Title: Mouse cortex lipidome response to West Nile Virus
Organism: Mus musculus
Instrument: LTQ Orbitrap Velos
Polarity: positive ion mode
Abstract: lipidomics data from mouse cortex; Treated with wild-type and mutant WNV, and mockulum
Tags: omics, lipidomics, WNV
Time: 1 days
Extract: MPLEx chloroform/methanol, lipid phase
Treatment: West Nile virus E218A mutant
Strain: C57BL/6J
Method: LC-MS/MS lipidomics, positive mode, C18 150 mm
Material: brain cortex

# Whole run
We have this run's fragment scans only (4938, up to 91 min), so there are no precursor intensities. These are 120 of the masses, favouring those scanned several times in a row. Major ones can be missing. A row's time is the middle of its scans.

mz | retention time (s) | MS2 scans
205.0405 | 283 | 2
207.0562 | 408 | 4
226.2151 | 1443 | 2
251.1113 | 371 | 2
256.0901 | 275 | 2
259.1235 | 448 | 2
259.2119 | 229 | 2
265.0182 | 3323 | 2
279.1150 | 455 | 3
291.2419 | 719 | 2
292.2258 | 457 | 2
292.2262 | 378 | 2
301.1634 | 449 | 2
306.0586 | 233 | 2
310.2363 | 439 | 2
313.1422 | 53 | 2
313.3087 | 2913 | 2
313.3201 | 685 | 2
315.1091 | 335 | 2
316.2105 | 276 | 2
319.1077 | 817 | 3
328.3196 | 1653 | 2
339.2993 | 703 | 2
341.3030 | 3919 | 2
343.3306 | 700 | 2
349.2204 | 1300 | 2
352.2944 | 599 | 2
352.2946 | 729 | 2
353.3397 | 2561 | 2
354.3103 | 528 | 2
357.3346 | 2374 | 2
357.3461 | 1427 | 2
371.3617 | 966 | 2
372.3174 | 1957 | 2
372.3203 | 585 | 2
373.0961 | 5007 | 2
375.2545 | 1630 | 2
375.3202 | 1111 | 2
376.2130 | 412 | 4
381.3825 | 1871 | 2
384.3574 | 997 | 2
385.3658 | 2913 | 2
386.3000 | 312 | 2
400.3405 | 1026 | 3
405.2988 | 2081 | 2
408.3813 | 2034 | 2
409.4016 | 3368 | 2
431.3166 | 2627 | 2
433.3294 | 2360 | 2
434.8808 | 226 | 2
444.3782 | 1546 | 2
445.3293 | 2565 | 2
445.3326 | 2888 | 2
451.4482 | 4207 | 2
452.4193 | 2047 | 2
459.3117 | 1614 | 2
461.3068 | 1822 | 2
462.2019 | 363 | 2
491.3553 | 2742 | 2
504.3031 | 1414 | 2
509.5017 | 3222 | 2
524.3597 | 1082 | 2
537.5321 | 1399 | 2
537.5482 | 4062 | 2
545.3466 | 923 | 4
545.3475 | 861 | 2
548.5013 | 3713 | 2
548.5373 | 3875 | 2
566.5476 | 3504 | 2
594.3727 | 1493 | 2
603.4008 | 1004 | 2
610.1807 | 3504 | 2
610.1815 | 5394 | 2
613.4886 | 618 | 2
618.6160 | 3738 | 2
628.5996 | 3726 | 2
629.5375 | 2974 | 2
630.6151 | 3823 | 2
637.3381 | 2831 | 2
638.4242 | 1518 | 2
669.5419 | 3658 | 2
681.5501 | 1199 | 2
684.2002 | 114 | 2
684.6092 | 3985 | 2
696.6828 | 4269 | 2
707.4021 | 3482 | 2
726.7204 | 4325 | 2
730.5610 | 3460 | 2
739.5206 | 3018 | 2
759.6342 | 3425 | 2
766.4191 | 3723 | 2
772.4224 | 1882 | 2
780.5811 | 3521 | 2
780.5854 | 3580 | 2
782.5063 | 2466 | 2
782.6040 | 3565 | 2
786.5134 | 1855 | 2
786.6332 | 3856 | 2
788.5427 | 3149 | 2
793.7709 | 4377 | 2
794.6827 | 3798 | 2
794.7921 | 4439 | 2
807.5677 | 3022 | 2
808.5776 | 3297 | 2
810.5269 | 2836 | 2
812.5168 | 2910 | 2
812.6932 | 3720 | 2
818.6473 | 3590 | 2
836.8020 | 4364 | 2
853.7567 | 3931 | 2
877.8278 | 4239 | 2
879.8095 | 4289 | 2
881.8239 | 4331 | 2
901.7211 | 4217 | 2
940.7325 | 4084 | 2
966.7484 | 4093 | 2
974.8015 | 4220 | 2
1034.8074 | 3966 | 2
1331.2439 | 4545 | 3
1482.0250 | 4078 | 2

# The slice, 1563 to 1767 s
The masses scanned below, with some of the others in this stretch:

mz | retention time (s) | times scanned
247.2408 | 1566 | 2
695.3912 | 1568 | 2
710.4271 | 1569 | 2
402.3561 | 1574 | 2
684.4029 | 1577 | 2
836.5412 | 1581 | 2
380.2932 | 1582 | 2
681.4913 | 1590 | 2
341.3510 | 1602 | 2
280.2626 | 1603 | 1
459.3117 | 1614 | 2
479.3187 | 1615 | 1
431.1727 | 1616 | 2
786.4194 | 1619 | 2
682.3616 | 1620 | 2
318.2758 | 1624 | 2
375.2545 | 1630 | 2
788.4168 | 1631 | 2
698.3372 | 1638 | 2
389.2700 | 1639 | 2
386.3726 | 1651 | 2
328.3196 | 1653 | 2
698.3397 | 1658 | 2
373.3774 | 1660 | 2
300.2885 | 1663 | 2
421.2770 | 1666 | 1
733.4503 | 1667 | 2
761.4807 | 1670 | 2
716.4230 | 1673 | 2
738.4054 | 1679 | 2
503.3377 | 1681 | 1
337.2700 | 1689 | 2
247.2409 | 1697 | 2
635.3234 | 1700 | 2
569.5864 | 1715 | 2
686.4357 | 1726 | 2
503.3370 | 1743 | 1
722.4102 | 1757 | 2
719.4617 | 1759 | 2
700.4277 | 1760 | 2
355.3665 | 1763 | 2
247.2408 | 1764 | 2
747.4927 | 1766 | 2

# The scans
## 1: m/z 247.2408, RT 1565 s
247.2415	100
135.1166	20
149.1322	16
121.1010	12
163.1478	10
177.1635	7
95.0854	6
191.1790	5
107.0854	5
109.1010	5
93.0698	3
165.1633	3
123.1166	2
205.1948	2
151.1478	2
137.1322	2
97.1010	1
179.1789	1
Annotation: Composition C18H31+; not identified further.
Peaks:
- 93.0698: C7H9+
- 95.0854: C7H11+
- 97.1010: C7H13+
- 107.0854: C8H11+
- 109.1010: C8H13+
- 121.1010: C9H13+
- 123.1166: C9H15+
- 135.1166: C10H15+
- 137.1322: C10H17+
- 149.1322: C11H17+ (loss of C7H14)
- 151.1478: C11H19+ (loss of C7H12)
- 163.1478: C12H19+ (loss of C6H12)
- 165.1633: C12H21+ (loss of C6H10)
- 177.1635: C13H21+ (loss of C5H10)
- 191.1790: C14H23+ (loss of C4H8)
- 205.1948: C15H25+ (loss of C3H6)
- 247.2415: C18H31+ (precursor)

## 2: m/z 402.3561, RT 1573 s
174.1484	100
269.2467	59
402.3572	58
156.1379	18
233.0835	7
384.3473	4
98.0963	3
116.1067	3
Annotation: Ion C23H48NO4+, likely [M+H]+ of C23H47NO4; structure open.
Peaks:
- 156.1379: C9H18NO+
- 174.1484: C9H20NO2+
- 269.2467: C17H33O2+
- 402.3572: C23H48NO4+ (precursor)

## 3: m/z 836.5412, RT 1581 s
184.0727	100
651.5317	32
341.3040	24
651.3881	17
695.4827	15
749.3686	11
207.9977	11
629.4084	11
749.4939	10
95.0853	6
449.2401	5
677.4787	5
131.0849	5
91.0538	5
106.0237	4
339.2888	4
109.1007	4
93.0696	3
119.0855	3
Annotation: [M+H]+ of PS 40:6, C46H78NO10P (rule-based lipid annotation). Only the total of carbons and double bonds is known.
Peaks:
- 91.0538: C7H7+
- 95.0853: C7H11+
- 131.0849: C10H11+
- 341.3040: C21H41O3+
- 651.3881: C35H58NO8P+•
- 677.4787: C43H65O6+
- 695.4827: C36H72O10P+

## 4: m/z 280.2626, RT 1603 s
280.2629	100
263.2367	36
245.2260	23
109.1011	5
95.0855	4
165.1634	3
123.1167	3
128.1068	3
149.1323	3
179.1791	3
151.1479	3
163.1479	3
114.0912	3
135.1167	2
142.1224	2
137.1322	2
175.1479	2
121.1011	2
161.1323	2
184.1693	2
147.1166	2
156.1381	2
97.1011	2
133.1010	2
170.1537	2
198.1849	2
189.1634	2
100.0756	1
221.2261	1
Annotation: Composition C18H34NO+; not identified further. Likely class: Fatty Acyls.
Peaks:
- 95.0855: C7H11+
- 97.1011: C7H13+
- 109.1011: C8H13+
- 114.0912: C6H12NO+
- 121.1011: C9H13+
- 123.1167: C9H15+
- 128.1068: C7H14NO+
- 133.1010: C10H13+
- 135.1167: C10H15+
- 137.1322: C10H17+
- 142.1224: C8H16NO+
- 147.1166: C11H15+
- 149.1323: C11H17+
- 151.1479: C11H19+
- 156.1381: C9H18NO+
- 163.1479: C12H19+
- 165.1634: C12H21+
- 170.1537: C10H20NO+
- 179.1791: C13H23+
- 184.1693: C11H22NO+ (loss of C7H12)
- 198.1849: C12H24NO+ (loss of C6H10)
- 245.2260: C18H29+ (loss of H2O + NH3)
- 263.2367: C18H31O+ (loss of NH3)
- 280.2629: C18H34NO+ (precursor)

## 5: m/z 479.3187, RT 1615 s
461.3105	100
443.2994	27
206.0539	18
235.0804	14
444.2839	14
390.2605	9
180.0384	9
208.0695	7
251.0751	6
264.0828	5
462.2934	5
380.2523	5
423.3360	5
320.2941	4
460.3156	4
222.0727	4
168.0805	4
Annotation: Precursor loses H2O to 461.3105, H2O + NH3 to 444.2839, 2 H2O to 443.2994. Candidate ion formulas, none certain: C23H44N4NaO5+ 0.31.

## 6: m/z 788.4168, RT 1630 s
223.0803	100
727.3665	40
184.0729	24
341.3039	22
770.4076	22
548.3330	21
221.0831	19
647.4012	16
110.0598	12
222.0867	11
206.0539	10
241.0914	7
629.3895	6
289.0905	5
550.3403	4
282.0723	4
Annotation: Precursor loses H2O to 770.4076, C2H8NO4P to 647.4012. Fragments with one fitting formula: 110.0598 C6H8NO+.

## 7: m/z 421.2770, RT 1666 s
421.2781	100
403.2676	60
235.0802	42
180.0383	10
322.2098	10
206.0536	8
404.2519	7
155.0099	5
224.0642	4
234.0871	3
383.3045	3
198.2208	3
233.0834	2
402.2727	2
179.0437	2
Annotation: Precursor loses NH3 to 404.2519, H2O to 403.2676. Candidate ion formulas, none certain: C20H38N4NaO4+ 0.34.

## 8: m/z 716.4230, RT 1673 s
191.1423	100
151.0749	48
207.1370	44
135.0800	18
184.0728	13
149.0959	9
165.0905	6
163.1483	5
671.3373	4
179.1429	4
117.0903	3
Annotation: Tentative composition C42H58N3O7+.
Peaks:
- 135.0800: C9H11O+
- 149.0959: C10H13O+
- 151.0749: C9H11O2+
- 163.1483: C12H19+
- 165.0905: C10H13O2+
- 191.1423: C13H19O+
- 207.1370: C13H19O2+
Chance of each structure for C42H57N3O7 [M+H]+:
- Cc1cc(C(C)(C)C)c(O)c(C)c1Cn1c(=O)n(Cc2c(C)cc(C(C)(C)C)c(O)c2C)c(=O)n(Cc2c(C)c(O)c(C(C)(C)C)c(O)c2C)c1=O (in silico) 16%
- other 84%

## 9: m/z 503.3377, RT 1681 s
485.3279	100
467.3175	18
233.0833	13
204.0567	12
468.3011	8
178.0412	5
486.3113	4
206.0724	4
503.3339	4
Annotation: Precursor loses H2O to 485.3279, 2 H2O to 467.3175. Candidate ion formulas, none certain: C30H48ClN2O2+ 0.28; C31H43N4O2+ 0.10.

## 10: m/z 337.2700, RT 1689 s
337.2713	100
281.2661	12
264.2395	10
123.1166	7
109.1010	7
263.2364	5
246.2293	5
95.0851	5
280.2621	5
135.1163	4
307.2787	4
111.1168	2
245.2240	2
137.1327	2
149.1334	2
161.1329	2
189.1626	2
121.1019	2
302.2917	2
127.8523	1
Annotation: Tentative composition C19H38NaO3+. Another ion of the same compound would help confirm this.

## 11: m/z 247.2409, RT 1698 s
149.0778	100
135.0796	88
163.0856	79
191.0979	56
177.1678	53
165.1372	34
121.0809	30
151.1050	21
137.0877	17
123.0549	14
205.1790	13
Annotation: Composition C18H31+; not identified further. This scan alone may not settle the call. Some main peaks are unassigned, so the spectrum may be mixed.

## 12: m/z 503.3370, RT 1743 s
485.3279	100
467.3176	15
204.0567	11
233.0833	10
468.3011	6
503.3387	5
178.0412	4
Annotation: Precursor loses H2O to 485.3279, 2 H2O to 467.3176. Candidate ion formulas, none certain: C30H48ClN2O2+ 0.28.

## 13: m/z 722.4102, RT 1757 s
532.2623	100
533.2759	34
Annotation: Tentative composition C42H57N3NaO6+. This scan alone may not settle the call.

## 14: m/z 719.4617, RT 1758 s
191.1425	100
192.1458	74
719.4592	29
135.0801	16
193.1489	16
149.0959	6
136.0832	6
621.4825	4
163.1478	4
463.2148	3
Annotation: Tentatively Antioxidant TH-1790, Cc1cc(C(C)(C)C)c(O)c(C)c1Cn1c(=O)n(Cc2c(C)cc(C(C)(C)C)c(O)c2C)c(=O)n(Cc2c(C)cc(C(C)(C)C)c(O)c2C)c1=O (C42H57N3O6, [M+NH4]+). What was isolated is the M+2 isotope of that ion.

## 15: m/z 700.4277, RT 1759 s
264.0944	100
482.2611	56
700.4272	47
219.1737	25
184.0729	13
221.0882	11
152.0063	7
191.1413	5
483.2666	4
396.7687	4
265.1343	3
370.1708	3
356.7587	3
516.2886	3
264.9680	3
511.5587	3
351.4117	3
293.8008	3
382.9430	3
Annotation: Tentative composition C42H58N3O6+. Another ion of the same compound would help confirm this.

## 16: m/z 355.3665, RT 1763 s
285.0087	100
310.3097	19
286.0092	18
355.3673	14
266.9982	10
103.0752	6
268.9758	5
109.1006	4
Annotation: Reads as siloxane background ion.

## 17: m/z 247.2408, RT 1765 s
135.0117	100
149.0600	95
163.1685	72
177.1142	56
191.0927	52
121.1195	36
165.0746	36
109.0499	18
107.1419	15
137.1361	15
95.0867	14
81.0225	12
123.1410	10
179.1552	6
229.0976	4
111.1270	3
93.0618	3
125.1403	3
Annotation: Composition C18H31+; not identified further. This scan alone may not settle the call. Some main peaks are unassigned, so the spectrum may be mixed.

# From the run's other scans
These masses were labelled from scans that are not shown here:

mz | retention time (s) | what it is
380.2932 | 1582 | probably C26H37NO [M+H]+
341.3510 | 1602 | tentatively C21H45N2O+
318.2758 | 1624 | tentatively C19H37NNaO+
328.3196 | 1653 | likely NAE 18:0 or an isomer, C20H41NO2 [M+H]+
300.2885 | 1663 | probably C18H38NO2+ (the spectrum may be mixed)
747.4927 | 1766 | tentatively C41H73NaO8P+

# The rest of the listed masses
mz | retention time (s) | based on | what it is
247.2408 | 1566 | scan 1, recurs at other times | C18H31+ (perhaps background, or a peak's tail)
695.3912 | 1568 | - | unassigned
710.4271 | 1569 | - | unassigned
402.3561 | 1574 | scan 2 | probably C23H47NO4 [M+H]+
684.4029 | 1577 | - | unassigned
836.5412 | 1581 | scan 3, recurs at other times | PS 40:6, C46H78NO10P [M+H]+ (perhaps background, or a peak's tail)
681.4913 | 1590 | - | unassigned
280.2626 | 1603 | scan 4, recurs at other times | C18H34NO+ (perhaps background, or a peak's tail)
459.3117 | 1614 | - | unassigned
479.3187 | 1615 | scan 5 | unassigned
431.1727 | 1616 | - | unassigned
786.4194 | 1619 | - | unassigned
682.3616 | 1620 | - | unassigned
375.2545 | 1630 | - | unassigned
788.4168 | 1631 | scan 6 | unassigned
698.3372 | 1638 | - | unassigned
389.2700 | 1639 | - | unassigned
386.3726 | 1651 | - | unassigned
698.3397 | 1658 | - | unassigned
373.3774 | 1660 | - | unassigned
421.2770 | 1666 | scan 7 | unassigned
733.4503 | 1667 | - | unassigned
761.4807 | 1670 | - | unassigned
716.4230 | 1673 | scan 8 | tentatively C42H58N3O7+
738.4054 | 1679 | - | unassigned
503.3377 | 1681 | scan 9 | unassigned
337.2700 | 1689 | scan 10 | tentatively C19H38NaO3+
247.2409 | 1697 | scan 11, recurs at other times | probably C18H31+ (the spectrum may be mixed) (perhaps background, or a peak's tail)
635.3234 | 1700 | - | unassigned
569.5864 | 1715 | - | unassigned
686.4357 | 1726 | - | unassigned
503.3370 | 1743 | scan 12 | unassigned
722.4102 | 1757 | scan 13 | tentatively C42H57N3NaO6+
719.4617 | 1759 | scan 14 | perhaps an isotope peak of C42H61N4O6+
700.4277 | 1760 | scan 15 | tentatively C42H58N3O6+
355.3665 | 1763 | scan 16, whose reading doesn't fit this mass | unassigned
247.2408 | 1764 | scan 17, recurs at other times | probably C18H31+ (the spectrum may be mixed) (perhaps background, or a peak's tail)